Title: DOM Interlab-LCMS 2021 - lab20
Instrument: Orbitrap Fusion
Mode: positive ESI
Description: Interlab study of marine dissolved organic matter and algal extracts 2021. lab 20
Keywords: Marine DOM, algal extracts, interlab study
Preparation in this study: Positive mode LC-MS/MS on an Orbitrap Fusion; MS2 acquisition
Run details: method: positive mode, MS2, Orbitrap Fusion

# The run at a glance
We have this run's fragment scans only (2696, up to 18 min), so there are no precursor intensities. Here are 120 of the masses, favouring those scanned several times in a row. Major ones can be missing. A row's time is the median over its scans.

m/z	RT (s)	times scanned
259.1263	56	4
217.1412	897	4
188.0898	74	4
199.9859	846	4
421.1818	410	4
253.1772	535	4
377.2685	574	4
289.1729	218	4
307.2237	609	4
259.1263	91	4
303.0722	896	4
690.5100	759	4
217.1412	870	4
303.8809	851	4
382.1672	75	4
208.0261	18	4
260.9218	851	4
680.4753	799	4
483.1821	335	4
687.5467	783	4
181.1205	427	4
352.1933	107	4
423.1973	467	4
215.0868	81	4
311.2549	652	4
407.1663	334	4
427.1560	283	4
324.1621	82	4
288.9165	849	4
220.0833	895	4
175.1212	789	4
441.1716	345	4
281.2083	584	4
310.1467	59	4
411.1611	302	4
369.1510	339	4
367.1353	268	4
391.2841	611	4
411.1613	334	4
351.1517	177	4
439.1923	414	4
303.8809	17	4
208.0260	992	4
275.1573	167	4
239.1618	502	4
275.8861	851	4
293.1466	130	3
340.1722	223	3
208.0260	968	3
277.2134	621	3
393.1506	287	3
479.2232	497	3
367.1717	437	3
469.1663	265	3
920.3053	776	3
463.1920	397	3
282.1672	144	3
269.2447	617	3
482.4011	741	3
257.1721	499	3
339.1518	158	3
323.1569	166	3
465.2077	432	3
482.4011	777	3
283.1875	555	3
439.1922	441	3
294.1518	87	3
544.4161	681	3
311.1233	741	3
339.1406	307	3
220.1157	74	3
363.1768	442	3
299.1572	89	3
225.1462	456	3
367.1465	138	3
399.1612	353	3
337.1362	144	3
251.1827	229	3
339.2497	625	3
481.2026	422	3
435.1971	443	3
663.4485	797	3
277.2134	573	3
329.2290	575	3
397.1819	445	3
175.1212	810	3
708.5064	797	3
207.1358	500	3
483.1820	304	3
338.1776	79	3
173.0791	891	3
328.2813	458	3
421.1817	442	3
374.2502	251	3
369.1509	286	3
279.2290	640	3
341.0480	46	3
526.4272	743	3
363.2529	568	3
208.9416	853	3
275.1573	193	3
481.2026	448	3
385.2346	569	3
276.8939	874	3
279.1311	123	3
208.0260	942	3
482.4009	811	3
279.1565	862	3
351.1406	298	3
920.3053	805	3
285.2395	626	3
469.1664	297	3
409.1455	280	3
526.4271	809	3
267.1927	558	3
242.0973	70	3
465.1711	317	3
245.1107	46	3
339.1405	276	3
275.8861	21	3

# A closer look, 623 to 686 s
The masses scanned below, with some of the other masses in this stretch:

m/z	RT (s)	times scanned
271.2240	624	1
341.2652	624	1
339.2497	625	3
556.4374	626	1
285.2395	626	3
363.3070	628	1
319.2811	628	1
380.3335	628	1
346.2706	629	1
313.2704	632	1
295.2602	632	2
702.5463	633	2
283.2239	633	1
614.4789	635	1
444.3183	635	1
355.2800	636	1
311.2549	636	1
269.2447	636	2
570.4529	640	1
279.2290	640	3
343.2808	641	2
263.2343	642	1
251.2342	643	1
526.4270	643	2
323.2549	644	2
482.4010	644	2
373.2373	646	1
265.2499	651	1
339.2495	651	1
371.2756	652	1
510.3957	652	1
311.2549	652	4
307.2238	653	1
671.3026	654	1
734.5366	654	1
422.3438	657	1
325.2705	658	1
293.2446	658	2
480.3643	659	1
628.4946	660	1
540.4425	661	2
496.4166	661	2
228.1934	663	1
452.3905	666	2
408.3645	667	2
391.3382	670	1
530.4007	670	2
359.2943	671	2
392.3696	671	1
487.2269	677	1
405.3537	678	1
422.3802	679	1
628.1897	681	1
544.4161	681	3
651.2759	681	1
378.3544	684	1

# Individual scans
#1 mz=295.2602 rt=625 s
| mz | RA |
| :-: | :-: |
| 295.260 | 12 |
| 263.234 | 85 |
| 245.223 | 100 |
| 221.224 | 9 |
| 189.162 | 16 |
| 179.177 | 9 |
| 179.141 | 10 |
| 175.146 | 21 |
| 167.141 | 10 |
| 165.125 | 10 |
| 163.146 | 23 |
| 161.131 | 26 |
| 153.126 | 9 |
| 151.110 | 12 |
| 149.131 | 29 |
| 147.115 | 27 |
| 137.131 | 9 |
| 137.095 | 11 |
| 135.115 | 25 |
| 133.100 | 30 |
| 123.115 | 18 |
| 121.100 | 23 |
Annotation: Likely formula C19H34O2 ([M+H]+, ion C19H35O2+). Class: Fatty Acyls.
Peak assignments: 121.100: C9H13+; 123.115: C9H15+; 133.100: C10H13+; 135.115: C10H15+; 137.095: C9H13O+; 137.131: C10H17+; 147.115: C11H15+; 149.131: C11H17+; 151.110: C10H15O+; 153.126: C10H17O+; 161.131: C12H17+; 163.146: C12H19+; 165.125: C11H17O+; 167.141: C11H19O+; 179.141: C12H19O+; 179.177: C13H23+; 221.224: C16H29+ (loss of C3H6O2); 245.223: C18H29+; 263.234: C18H31O+ (loss of CH4O); 295.260: C19H35O2+ precursor

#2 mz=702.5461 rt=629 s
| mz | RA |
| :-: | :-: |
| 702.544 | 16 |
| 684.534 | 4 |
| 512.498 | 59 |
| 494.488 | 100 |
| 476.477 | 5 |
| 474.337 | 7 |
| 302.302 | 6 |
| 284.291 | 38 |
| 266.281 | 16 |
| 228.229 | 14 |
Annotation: Likely formula C39H75NO9 ([M+H]+, ion C39H76NO9+). Class: Sphingolipids.
Peak assignments: 228.229: C14H30NO+; 266.281: C18H36N+; 284.291: C18H38NO+; 302.302: C18H40NO2+; 474.337: C25H48NO7+; 476.477: C32H62NO+; 494.488: C32H64NO2+; 512.498: C32H66NO3+; 702.544: C39H76NO9+ precursor

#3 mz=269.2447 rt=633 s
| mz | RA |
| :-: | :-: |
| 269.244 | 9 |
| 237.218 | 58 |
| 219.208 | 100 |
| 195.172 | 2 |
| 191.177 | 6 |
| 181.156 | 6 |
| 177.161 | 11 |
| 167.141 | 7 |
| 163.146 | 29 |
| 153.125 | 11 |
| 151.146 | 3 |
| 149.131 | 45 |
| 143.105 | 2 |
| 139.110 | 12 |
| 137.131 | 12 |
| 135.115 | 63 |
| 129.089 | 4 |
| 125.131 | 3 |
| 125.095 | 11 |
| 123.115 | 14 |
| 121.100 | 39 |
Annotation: Tentatively the lipid FA 16:1 methyl ester (C17H32O2, [M+H]+).
Peak assignments: 121.100: C9H13+; 123.115: C9H15+; 125.095: C8H13O+; 129.089: C7H13O2+; 135.115: C10H15+; 137.131: C10H17+; 139.110: C9H15O+; 153.125: C10H17O+; 167.141: C11H19O+; 181.156: C12H21O+ (loss of C5H12O); 191.177: C14H23+; 219.208: C16H27+; 237.218: C16H29O+ (loss of CH4O); 269.244: C17H33O2+ precursor

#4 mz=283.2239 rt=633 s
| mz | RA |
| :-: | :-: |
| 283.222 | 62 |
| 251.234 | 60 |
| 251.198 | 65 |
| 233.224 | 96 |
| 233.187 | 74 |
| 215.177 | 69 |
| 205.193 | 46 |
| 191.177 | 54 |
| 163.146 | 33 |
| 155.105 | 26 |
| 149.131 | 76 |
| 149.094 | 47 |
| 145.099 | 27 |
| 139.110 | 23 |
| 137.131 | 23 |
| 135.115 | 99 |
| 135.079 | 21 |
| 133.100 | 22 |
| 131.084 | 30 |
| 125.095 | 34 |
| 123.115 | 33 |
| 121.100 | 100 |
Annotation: Ion formula C17H31O3+; adduct and structure open.
Peak assignments: 121.100: C9H13+; 123.115: C9H15+; 125.095: C8H13O+; 131.084: C10H11+; 133.100: C10H13+; 135.079: C9H11O+; 135.115: C10H15+; 137.131: C10H17+; 139.110: C9H15O+; 145.099: C11H13+; 149.094: C10H13O+; 149.131: C11H17+; 155.105: C9H15O2+; 163.146: C12H19+; 191.177: C14H23+ (loss of C3H8O3); 205.193: C15H25+ (loss of C2H6O3); 215.177: C16H23+; 233.187: C16H25O+; 251.198: C16H27O2+ (loss of CH4O); 283.222: C17H31O3+ precursor

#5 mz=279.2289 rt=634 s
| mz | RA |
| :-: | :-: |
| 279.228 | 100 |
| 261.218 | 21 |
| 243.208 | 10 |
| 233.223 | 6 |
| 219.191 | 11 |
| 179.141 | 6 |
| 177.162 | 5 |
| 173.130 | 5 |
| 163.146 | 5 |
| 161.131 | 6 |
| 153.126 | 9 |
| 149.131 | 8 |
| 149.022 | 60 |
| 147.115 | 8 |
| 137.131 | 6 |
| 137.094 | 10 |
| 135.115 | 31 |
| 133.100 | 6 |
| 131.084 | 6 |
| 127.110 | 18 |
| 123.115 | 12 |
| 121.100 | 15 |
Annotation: Ion formula C18H31O2+; adduct and structure open. May be an in-source fragment.
Peak assignments: 121.100: C9H13+; 123.115: C9H15+; 127.110: C8H15O+; 131.084: C10H11+; 133.100: C10H13+; 135.115: C10H15+; 137.094: C9H13O+; 137.131: C10H17+; 147.115: C11H15+; 149.131: C11H17+; 153.126: C10H17O+; 161.131: C12H17+; 163.146: C12H19+; 177.162: C13H21+; 179.141: C12H19O+; 233.223: C17H29+ (loss of CH2O2); 243.208: C18H27+ (loss of 2 H2O); 261.218: C18H29O+ (loss of H2O); 279.228: C18H31O2+ precursor

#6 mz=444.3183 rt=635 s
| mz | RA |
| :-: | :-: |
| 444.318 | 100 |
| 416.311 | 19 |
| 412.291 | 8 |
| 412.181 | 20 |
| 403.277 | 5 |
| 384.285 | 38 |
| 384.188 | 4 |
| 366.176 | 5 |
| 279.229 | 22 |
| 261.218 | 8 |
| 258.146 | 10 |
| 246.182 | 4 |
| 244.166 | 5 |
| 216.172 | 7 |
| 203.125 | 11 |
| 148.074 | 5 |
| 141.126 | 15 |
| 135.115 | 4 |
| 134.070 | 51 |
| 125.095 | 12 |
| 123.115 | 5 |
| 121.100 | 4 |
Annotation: Precursor loses CH4O to 412.291. Fragments with one fitting formula: 141.126 C9H17O+, 135.115 C10H15+, 134.070 C7H8N3+, 125.095 C8H13O+, 123.115 C9H15+, 121.100 C9H13+.

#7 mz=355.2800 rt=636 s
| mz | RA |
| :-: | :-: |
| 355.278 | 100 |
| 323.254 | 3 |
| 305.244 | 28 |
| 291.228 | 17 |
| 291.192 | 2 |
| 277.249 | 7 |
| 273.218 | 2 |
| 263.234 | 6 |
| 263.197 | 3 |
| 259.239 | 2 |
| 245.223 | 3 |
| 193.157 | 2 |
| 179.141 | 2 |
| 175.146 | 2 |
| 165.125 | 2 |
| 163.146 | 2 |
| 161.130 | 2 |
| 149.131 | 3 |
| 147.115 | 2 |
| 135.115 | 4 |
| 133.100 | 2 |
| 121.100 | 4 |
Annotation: Precursor loses CH4O to 323.254. Fragments with one fitting formula: 149.131 C11H17+, 147.115 C11H15+, 135.115 C10H15+, 133.100 C10H13+, 121.100 C9H13+. Tentative formulas, best first: C21H39O4+, score 0.48. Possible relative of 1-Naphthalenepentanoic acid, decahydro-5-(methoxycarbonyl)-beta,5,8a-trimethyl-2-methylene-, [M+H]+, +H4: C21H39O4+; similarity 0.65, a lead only.

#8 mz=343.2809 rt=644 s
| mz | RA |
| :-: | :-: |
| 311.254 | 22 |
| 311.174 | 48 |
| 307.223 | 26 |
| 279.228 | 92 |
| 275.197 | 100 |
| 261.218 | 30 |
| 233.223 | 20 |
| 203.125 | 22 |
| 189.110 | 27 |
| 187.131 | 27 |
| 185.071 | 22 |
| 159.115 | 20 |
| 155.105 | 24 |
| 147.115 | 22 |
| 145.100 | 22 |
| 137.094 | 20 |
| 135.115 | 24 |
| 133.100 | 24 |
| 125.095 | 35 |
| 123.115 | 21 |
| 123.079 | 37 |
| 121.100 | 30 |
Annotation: Likely formula C20H38O4 ([M+H]+, ion C20H39O4+). Class: Fatty Acyls.
Peak assignments: 121.100: C9H13+; 123.079: C8H11O+; 123.115: C9H15+; 125.095: C8H13O+; 133.100: C10H13+; 135.115: C10H15+; 137.094: C9H13O+; 145.100: C11H13+; 147.115: C11H15+; 155.105: C9H15O2+; 159.115: C12H15+; 187.131: C10H19O3+; 189.110: C9H17O4+; 203.125: C10H19O4+; 233.223: C17H29+; 261.218: C18H29O+; 279.228: C18H31O2+; 311.254: C19H35O3+ (loss of CH4O)

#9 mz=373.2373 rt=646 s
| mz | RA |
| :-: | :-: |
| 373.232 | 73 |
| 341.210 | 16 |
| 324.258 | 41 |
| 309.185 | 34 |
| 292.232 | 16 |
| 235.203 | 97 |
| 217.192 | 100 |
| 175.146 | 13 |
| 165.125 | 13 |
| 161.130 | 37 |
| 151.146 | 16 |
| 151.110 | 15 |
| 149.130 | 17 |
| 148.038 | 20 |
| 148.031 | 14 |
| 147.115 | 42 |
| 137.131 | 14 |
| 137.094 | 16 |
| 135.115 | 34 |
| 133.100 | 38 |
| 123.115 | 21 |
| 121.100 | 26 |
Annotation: Precursor loses CH4O to 341.210. Fragments with one fitting formula: 165.125 C11H17O+, 161.130 C12H17+, 151.146 C11H19+, 151.110 C10H15O+, 149.130 C11H17+, 147.115 C11H15+, 137.131 C10H17+, 137.094 C9H13O+, 135.115 C10H15+, 133.100 C10H13+, 123.115 C9H15+, 121.100 C9H13+. Tentative formulas, best first: C20H37O4S+, score 0.30.

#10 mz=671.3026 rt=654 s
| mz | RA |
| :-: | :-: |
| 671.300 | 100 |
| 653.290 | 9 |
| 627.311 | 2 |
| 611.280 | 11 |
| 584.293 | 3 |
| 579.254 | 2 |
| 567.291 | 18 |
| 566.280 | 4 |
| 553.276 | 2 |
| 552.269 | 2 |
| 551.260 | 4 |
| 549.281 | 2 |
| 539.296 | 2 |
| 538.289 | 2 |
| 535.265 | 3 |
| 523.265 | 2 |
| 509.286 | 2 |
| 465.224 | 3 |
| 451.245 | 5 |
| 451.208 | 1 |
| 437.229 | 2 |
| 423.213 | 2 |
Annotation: Precursor loses H2O to 653.290, C2H4O2 to 611.280. Tentative formulas, best first: C35H48N2O9P+, score 0.21; C40H44N2NaO6+, score 0.10.

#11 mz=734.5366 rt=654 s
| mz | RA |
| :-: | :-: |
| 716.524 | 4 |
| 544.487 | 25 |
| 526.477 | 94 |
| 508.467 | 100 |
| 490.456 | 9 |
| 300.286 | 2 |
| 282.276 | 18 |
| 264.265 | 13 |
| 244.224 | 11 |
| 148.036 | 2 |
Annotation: Unknown.

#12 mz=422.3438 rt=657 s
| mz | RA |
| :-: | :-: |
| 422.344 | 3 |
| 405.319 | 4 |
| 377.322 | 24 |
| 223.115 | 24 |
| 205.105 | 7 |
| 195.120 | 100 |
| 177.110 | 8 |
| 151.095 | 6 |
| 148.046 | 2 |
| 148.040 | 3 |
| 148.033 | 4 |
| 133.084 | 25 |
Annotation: Ion formula probably C22H48NO6+.
Peak assignments: 151.095: C6H15O4+; 195.120: C8H19O5+; 205.105: C9H17O5+; 223.115: C9H19O6+; 377.322: C21H45O5+ (loss of CH3NO); 422.344: C22H48NO6+ precursor

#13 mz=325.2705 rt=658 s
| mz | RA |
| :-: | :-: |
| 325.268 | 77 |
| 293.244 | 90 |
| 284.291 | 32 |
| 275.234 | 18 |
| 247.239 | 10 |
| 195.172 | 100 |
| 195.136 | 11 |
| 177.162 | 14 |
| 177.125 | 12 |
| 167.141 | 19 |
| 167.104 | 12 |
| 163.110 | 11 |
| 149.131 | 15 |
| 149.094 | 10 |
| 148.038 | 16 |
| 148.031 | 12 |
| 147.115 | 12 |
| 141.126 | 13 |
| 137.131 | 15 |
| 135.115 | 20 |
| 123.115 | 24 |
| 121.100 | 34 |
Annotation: Likely formula C20H36O3 ([M+H]+, ion C20H37O3+).
Peak assignments: 121.100: C9H13+; 123.115: C9H15+; 135.115: C10H15+; 137.131: C10H17+; 141.126: C9H17O+; 147.115: C11H15+; 149.094: C10H13O+; 149.131: C11H17+; 163.110: C11H15O+; 167.104: C10H15O2+; 167.141: C11H19O+; 177.125: C12H17O+; 177.162: C13H21+; 195.136: C12H19O2+; 195.172: C13H23O+; 247.239: C18H31+ (loss of C2H6O3); 275.234: C19H31O+; 293.244: C19H33O2+ (loss of CH4O); 325.268: C20H37O3+ precursor

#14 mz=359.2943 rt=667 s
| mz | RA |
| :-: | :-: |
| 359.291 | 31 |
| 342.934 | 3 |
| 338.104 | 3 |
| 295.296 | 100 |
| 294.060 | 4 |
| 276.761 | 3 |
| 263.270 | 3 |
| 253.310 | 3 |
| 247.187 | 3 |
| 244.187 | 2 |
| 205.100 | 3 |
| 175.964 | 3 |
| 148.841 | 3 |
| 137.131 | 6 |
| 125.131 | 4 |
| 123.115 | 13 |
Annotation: Fragments with one fitting formula: 137.131 C10H17+, 123.115 C9H15+.

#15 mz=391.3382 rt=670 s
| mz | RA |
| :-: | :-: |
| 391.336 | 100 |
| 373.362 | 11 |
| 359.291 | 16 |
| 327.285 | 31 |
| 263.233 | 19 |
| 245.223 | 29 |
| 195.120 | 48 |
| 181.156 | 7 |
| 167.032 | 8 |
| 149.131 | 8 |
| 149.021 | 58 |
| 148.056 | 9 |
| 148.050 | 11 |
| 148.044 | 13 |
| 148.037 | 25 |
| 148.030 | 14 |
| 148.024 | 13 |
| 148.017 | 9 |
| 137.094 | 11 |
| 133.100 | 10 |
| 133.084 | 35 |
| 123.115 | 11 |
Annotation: Ion formula C22H47O5+; adduct and structure open.

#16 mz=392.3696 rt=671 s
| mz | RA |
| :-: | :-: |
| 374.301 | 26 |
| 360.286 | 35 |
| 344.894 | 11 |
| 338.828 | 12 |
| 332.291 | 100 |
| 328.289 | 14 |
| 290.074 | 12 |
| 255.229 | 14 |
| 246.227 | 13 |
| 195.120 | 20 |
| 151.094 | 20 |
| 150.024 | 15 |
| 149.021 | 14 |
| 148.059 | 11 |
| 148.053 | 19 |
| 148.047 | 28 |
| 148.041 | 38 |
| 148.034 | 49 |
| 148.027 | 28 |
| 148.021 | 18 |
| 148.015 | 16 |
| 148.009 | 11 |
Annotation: Fragments with one fitting formula: 151.094 C6H15O4+, 149.021 C8H5O3+, 148.059 C5H10NO4+.

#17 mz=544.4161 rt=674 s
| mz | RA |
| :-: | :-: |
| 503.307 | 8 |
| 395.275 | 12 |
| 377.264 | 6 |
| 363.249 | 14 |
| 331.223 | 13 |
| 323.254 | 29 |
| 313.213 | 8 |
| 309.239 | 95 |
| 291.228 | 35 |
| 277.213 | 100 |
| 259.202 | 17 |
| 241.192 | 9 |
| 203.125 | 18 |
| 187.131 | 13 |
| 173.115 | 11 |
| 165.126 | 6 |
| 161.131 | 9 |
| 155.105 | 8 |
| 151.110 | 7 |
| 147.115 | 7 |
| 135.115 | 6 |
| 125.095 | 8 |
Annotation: Likely formula C30H54O7 ([M+NH4]+, ion C30H58NO7+).
Peak assignments: 125.095: C8H13O+; 135.115: C10H15+; 147.115: C11H15+; 151.110: C10H15O+; 155.105: C9H15O2+; 161.131: C12H17+; 165.126: C11H17O+; 173.115: C9H17O3+; 187.131: C10H19O3+; 203.125: C10H19O4+; 241.192: C18H25+; 259.202: C18H27O+; 277.213: C18H29O2+; 291.228: C19H31O2+; 309.239: C19H33O3+; 323.254: C20H35O3+

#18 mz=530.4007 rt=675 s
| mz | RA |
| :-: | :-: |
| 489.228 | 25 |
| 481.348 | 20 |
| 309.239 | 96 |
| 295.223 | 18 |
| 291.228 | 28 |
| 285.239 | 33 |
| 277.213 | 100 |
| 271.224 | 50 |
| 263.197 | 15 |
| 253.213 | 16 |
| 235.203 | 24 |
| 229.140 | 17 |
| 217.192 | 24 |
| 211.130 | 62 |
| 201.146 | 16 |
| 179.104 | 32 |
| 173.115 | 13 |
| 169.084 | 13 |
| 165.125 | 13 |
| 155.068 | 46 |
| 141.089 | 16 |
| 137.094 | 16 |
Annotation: Tentative formulas, best first: C29H56NO7+, score 0.60. Under C29H56NO7+: assigned product ions: 481.348 C28H49O6+, 309.239 C19H33O3+, 295.223 C18H31O3+, 291.228 C19H31O2+, 285.239 C17H33O3+, 277.213 C18H29O2+, 271.224 C16H31O3+, 263.197 C17H27O2+, 253.213 C16H29O2+, 235.203 C16H27O+, 229.140 C12H21O4+, 217.192 C16H25+, 211.130 C12H19O3+, 201.146 C11H21O3+, 179.104 C11H15O2+, 173.115 C9H17O3+, 169.084 C9H13O3+, 165.125 C11H17O+, 155.068 C8H11O3+, 141.089 C8H13O2+, 137.094 C9H13O+.

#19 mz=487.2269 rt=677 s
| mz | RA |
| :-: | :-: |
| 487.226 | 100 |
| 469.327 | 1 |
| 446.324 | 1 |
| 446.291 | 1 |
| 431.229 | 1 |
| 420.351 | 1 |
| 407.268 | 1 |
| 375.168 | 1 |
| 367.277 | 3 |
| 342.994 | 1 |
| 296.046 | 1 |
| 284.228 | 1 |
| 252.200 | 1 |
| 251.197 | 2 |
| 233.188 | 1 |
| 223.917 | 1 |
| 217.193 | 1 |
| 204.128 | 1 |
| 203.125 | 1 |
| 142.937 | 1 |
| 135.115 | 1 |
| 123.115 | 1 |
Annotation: Fragments with one fitting formula: 135.115 C10H15+, 123.115 C9H15+.

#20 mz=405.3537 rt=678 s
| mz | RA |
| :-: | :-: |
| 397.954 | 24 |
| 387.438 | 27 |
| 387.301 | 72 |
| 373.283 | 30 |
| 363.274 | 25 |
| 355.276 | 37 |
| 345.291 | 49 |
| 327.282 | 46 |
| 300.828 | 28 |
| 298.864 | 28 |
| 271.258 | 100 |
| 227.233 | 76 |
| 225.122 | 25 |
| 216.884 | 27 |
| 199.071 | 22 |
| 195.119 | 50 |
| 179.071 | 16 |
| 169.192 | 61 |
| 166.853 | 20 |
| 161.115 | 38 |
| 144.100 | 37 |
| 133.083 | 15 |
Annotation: Ion formula probably C23H49O5+. This ion alone may not settle the call.

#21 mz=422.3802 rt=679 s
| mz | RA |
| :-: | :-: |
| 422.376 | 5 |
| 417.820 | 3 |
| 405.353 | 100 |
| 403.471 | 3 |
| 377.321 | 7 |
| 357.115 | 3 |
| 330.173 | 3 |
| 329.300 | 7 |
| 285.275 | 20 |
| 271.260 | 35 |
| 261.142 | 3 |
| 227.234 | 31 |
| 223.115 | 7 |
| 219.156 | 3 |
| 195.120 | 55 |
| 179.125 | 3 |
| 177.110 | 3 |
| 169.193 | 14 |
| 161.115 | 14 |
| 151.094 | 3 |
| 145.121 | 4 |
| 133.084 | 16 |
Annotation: Ion formula probably C23H52NO5+.
Peak assignments: 161.115: C8H17O3+; 169.193: C12H25+; 195.120: C8H19O5+; 227.234: C15H31O+; 329.300: C20H41O3+; 377.321: C21H45O5+ (loss of C2H7N); 405.353: C23H49O5+ (loss of NH3); 422.376: C23H52NO5+ precursor
Chance of each structure for C23H48O5 [M+NH4]+: 0.38 2-[2-[2-(2-pentadecoxyethoxy)ethoxy]ethoxy]ethanol, CCCCCCCCCCCCCCCOCCOCCOCCOCCO; 0.62 other

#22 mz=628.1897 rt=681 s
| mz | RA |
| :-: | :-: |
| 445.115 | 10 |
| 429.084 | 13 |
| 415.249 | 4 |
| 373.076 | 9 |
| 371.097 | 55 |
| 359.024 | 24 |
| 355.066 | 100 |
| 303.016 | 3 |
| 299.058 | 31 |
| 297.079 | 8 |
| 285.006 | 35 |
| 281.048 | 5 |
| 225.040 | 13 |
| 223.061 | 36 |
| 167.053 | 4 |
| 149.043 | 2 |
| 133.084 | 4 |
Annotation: Likely siloxane background ion.

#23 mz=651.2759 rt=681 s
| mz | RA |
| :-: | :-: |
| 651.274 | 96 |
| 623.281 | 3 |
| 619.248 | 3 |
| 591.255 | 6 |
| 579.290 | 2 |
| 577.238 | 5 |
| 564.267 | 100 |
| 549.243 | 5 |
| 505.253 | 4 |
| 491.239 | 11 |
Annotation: Tentative formulas, best first: C24H47N2O18+, score 0.12.

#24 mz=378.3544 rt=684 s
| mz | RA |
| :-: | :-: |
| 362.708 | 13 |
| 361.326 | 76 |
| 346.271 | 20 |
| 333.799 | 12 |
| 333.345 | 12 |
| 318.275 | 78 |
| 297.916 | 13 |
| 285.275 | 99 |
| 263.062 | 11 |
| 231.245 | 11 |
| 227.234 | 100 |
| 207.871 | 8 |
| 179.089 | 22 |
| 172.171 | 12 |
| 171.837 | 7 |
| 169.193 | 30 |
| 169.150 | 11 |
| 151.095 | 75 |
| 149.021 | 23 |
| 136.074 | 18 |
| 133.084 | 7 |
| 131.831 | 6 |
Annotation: Precursor loses NH3 to 361.326. Fragments with one fitting formula: 169.193 C12H25+, 151.095 C6H15O4+, 149.021 C8H5O3+, 136.074 C8H10NO+, 133.084 C6H13O3+.

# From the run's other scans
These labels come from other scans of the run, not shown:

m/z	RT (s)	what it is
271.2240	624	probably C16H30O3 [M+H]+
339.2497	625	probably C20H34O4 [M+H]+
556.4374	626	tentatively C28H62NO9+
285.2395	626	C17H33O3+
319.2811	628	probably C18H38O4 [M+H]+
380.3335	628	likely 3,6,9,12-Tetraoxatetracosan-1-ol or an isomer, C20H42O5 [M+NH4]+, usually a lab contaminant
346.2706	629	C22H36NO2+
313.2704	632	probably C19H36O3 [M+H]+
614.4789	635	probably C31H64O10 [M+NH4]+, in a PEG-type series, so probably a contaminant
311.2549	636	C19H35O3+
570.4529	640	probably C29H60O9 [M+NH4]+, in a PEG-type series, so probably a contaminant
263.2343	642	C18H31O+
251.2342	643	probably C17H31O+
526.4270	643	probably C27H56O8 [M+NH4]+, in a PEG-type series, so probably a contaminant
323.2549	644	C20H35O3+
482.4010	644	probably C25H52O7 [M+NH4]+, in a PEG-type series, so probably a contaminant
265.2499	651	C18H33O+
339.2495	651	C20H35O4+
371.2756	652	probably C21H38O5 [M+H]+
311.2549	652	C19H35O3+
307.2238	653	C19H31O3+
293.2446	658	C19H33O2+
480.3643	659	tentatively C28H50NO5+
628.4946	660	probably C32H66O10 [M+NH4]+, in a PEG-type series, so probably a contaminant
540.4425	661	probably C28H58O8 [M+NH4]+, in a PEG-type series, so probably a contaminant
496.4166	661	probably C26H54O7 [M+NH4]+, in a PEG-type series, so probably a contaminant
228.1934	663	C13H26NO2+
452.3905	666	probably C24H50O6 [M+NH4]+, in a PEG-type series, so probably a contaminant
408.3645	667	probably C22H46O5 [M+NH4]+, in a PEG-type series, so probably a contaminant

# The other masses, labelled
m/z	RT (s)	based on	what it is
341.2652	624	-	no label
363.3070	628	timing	probably [M+H]+ of the molecule that gives 380.3335 (likely 3,6,9,12-Tetraoxatetracosan-1-ol or an isomer), usually a lab contaminant
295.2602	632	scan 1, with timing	probably [M+H-H2O]+ of the molecule that gives 313.2704 (C19H36O3)
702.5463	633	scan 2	probably C39H75NO9 [M+H]+
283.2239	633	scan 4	C17H31O3+
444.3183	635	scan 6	no label
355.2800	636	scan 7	no label
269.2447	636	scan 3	tentatively FA 16:1 methyl ester, C17H32O2 [M+H]+
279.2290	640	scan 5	C18H31O2+
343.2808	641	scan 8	probably C20H38O4 [M+H]+
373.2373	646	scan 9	no label
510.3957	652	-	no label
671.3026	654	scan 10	no label
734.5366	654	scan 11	no label
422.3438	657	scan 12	tentatively C22H48NO6+
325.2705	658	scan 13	probably C20H36O3 [M+H]+
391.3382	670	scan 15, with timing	probably [M+H]+ of the molecule that gives 408.3645 (C22H46O5), in a PEG-type series, so probably a contaminant
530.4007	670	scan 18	no label
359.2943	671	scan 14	no label
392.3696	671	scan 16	no label
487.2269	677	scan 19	no label
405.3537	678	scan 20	tentatively C23H49O5+
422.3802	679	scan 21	tentatively C23H52NO5+
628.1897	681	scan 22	probably a siloxane background ion
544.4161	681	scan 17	probably C30H54O7 [M+NH4]+
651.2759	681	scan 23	no label
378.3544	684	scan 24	no label

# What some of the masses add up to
- At 628 s, 2 masses probably come from one molecule, likely 3,6,9,12-Tetraoxatetracosan-1-ol or an isomer (C20H42O5), usually a lab contaminant: 380.3335 [M+NH4]+ and 363.3070 [M+H]+.
- At 632 s, 2 masses probably come from one molecule, C19H36O3: 313.2704 [M+H]+ and 295.2602 [M+H-H2O]+.
- At 667 s, 2 masses probably come from one molecule, C22H46O5, in a PEG-type series, so probably a contaminant: 408.3645 [M+NH4]+ and 391.3382 [M+H]+.